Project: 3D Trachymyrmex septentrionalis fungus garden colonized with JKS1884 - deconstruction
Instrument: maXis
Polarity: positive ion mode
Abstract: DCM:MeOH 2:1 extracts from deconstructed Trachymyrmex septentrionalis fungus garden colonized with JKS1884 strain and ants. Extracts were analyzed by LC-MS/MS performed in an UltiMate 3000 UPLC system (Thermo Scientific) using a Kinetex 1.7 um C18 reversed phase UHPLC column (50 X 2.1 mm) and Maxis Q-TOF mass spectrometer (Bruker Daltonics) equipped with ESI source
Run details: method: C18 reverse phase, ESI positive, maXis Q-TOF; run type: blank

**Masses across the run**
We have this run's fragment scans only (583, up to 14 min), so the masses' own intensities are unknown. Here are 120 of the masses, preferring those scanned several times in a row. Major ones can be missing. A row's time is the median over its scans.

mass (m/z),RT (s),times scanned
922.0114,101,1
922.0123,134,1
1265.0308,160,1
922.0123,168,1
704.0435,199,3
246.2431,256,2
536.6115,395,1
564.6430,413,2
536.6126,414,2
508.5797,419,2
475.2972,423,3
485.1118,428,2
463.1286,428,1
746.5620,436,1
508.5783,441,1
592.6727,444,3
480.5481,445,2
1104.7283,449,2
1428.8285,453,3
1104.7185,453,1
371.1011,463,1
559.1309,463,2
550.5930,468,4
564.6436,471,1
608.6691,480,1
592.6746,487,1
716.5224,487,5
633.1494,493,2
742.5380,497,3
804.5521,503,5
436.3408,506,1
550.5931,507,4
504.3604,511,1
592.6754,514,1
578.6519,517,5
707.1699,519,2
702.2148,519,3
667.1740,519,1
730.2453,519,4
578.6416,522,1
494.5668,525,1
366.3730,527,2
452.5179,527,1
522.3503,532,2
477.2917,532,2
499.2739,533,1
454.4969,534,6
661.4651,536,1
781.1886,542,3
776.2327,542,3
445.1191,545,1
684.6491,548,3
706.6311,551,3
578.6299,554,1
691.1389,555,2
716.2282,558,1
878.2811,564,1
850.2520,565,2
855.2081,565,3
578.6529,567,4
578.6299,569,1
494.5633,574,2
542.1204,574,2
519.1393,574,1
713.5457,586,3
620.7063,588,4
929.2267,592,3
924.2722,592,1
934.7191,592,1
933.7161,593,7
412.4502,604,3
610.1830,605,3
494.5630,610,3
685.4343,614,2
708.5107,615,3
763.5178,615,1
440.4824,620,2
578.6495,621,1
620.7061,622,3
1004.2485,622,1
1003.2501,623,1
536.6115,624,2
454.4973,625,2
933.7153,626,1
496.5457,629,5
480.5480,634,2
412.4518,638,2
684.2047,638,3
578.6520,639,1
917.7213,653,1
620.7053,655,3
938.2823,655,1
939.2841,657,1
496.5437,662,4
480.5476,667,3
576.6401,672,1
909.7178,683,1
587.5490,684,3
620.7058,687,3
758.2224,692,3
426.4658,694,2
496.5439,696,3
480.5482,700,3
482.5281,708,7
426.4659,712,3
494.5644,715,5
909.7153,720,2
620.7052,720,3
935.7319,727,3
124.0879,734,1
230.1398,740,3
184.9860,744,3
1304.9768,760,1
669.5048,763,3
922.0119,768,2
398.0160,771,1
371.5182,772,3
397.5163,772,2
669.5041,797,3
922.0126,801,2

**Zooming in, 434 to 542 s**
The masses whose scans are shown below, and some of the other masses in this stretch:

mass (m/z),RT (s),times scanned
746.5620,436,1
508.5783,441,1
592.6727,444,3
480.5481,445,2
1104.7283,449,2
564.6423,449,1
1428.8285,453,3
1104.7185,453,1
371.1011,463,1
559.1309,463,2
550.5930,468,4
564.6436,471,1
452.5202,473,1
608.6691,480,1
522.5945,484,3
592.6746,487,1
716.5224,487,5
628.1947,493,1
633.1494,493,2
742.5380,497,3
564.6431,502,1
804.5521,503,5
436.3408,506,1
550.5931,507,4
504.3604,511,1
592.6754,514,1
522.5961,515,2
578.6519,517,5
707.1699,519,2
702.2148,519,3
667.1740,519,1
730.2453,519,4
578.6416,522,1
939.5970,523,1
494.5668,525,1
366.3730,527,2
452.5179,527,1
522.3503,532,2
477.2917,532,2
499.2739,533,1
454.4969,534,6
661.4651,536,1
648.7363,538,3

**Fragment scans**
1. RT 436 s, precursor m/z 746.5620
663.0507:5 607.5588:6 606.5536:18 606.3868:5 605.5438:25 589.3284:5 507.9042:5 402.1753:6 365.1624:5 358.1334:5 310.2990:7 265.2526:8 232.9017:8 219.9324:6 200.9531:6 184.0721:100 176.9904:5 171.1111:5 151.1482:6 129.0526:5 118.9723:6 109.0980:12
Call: Neutral losses: C2H8NO4P to 605.5438. By mass alone: 151.1482 C11H19+.

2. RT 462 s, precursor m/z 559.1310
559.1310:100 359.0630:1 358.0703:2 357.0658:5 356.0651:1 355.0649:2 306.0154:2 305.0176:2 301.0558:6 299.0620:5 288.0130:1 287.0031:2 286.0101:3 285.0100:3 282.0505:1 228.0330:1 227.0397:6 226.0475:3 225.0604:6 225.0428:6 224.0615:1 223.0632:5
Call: No confident match or formula.

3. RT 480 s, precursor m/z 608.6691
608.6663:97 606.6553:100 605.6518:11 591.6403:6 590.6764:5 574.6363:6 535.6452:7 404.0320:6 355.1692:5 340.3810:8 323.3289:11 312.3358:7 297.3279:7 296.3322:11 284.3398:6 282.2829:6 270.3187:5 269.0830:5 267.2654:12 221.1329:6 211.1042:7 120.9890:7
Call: Tentative formulas, best first: C41H86NO+ 0.36.

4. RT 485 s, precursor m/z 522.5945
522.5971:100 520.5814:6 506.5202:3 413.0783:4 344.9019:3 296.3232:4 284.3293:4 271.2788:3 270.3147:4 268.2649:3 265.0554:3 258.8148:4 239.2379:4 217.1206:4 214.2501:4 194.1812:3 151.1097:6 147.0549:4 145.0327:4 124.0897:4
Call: Composition C36H76N+; not identified further. This scan alone may not settle the call.

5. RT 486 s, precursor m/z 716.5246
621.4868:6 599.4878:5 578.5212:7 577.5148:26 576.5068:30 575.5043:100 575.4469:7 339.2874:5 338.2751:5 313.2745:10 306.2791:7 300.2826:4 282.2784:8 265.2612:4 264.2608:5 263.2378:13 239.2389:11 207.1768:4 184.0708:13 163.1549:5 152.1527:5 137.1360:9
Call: Composition C39H75NO8P+; not identified further. Likely class: Glycerophospholipids. This scan alone may not settle the call.
Peak formulas, by exact mass:
- 263.2378 = C18H31O+
- 282.2784 = C18H36NO+
- 306.2791 = C20H36NO+
- 313.2745 = C19H37O3+
- 575.4469 = C32H64O6P+
- 575.5043 = C37H67O4+
- 621.4868 = C34H70O7P+ (C5H5NO lost)

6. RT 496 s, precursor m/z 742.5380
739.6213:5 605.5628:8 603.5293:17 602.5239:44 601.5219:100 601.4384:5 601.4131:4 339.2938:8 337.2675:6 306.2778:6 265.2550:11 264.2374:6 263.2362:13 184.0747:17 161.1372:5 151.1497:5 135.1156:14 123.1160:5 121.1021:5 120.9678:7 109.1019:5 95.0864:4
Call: Composition C41H77NO8P+; not identified further. Likely class: Glycerophospholipids. This scan alone may not settle the call.
Peak formulas, by exact mass:
- 95.0864 = C7H11+
- 109.1019 = C8H13+
- 120.9678 = C2H2O4P+
- 121.1021 = C9H13+
- 263.2362 = C18H31O+
- 601.5219 = C39H69O4+

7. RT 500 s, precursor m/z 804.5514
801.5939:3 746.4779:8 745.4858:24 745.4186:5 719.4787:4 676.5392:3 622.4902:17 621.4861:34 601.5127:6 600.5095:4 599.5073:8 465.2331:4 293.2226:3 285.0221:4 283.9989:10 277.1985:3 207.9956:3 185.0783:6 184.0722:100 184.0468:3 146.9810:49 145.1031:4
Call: Composition C44H80NNaO8P+; not identified further.

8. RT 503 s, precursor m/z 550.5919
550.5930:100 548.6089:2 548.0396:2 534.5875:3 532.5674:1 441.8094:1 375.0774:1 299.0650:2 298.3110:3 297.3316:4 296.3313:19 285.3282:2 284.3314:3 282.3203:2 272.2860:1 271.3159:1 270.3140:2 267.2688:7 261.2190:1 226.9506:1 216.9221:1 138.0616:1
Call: Best ion formula, uncertain: C37H76NO+. This scan alone may not settle the call.
Peak formulas, by exact mass:
- 267.2688 = C18H35O+
- 284.3314 = C19H42N+
- 296.3313 = C20H42N+
- 298.3110 = C19H40NO+
- 550.5930 = C37H76NO+ (precursor)

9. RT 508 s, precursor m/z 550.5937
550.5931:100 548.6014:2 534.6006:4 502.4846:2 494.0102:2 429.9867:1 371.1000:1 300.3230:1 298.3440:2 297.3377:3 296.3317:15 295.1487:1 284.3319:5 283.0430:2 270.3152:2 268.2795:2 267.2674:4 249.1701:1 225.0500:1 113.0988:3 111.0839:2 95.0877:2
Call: Best ion formula, uncertain: C37H76NO+. This scan alone may not settle the call.
Peak formulas, by exact mass:
- 267.2674 = C18H35O+
- 270.3152 = C18H40N+
- 284.3319 = C19H42N+
- 296.3317 = C20H42N+
- 550.5931 = C37H76NO+ (precursor)

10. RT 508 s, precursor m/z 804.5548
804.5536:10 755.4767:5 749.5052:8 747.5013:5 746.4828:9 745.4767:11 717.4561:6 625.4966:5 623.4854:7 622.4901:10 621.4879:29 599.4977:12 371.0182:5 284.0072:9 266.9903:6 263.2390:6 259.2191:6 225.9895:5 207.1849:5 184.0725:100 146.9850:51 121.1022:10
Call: Best ion formula, uncertain: C46H79NO8P+. Likely class: Glycerophospholipids.
Peak formulas, by exact mass:
- 121.1022 = C9H13+
- 146.9850 = C4H4O4P+
- 225.9895 = C8H5NO5P+
- 623.4854 = C44H63O2+
- 804.5536 = C46H79NO8P+ (precursor)

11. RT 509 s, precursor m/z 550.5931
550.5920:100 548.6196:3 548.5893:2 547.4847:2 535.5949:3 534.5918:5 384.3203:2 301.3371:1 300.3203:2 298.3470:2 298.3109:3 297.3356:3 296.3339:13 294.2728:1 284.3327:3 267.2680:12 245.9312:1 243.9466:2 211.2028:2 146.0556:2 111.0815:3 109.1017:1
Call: Best ion formula, uncertain: C37H76NO+. This scan alone may not settle the call.

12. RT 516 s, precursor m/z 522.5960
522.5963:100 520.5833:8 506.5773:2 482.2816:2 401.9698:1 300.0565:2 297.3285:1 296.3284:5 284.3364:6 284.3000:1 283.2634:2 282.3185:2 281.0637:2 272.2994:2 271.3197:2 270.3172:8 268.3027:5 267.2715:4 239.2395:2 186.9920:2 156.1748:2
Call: Composition C36H76N+; not identified further.

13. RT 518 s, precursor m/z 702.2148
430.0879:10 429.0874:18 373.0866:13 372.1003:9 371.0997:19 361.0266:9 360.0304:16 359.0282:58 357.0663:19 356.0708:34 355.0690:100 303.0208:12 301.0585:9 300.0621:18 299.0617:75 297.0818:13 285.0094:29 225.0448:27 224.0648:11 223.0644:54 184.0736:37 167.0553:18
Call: Reads as siloxane background ion.

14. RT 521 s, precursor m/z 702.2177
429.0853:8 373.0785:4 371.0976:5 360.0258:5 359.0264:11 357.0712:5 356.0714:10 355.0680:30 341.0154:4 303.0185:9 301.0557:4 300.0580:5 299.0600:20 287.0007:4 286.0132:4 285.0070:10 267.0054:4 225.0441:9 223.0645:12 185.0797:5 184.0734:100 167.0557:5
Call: Reads as siloxane background ion.

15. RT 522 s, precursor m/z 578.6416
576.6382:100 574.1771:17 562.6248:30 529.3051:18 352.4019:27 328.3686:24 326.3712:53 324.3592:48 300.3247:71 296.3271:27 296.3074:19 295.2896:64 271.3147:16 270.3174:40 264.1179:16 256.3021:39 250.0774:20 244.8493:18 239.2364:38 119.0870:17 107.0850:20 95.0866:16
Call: By mass alone: 107.0850 C8H11+, 95.0866 C7H11+.

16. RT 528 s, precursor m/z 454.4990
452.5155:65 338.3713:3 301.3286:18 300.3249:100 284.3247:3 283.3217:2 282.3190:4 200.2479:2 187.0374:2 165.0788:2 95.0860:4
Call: Best ion formula, uncertain: C30H64NO+. This scan alone may not settle the call.

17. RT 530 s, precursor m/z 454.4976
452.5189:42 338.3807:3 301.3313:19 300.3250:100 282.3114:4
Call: Best ion formula, uncertain: C30H64NO+.
Peak formulas, by exact mass:
- 300.3250 = C19H42NO+

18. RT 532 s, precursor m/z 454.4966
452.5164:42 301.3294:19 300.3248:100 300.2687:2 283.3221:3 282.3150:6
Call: Best ion formula, uncertain: C30H64NO+. This scan alone may not settle the call.

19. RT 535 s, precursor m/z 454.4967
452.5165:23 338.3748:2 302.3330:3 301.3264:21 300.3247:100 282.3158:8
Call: Best ion formula, uncertain: C30H64NO+. This scan alone may not settle the call.

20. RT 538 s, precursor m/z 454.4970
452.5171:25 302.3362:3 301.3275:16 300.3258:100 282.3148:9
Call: Best ion formula, uncertain: C30H64NO+.
Peak formulas, by exact mass:
- 282.3148 = C19H40N+
- 300.3258 = C19H42NO+

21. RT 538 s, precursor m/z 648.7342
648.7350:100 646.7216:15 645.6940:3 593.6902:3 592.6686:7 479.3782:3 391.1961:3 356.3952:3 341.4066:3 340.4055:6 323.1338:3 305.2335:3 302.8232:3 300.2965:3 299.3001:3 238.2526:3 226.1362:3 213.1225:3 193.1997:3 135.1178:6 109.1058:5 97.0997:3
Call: Best ion formula, uncertain: C45H94N+. This scan alone may not settle the call.

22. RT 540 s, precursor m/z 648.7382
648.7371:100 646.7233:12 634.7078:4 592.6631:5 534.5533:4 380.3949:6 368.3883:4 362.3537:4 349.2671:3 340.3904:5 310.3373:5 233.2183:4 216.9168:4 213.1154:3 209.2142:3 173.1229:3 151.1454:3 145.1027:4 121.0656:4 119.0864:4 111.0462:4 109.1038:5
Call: Best ion formula, uncertain: C45H94N+.

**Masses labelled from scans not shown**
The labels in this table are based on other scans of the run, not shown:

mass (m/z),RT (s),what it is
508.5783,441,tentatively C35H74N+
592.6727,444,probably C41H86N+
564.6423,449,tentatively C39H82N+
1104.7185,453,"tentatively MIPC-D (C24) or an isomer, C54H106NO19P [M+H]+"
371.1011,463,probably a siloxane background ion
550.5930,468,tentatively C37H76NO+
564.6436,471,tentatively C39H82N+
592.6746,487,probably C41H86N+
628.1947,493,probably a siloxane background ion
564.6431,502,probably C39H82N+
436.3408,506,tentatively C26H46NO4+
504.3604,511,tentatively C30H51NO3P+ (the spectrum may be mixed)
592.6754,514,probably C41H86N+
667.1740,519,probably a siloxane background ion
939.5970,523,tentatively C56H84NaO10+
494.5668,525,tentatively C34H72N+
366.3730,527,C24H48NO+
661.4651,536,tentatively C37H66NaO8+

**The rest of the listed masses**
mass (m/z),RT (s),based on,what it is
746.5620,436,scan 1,unknown
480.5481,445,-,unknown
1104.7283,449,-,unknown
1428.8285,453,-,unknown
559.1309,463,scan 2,unknown
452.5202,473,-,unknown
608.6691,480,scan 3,unknown
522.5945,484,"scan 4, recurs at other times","probably C36H76N+ (perhaps background, or a peak's tail)"
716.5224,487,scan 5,probably C39H75NO8P+
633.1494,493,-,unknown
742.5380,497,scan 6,probably C41H77NO8P+
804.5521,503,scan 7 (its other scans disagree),probably C44H80NNaO8P+
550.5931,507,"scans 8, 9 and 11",tentatively C37H76NO+
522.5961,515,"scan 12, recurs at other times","probably C36H76N+ (perhaps background, or a peak's tail)"
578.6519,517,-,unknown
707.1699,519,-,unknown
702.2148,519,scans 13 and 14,probably a siloxane background ion
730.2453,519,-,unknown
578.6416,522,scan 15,unknown
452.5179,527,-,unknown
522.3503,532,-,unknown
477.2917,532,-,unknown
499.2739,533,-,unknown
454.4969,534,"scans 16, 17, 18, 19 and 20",tentatively C30H64NO+
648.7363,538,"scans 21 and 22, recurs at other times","tentatively C45H94N+ (perhaps background, or a peak's tail)"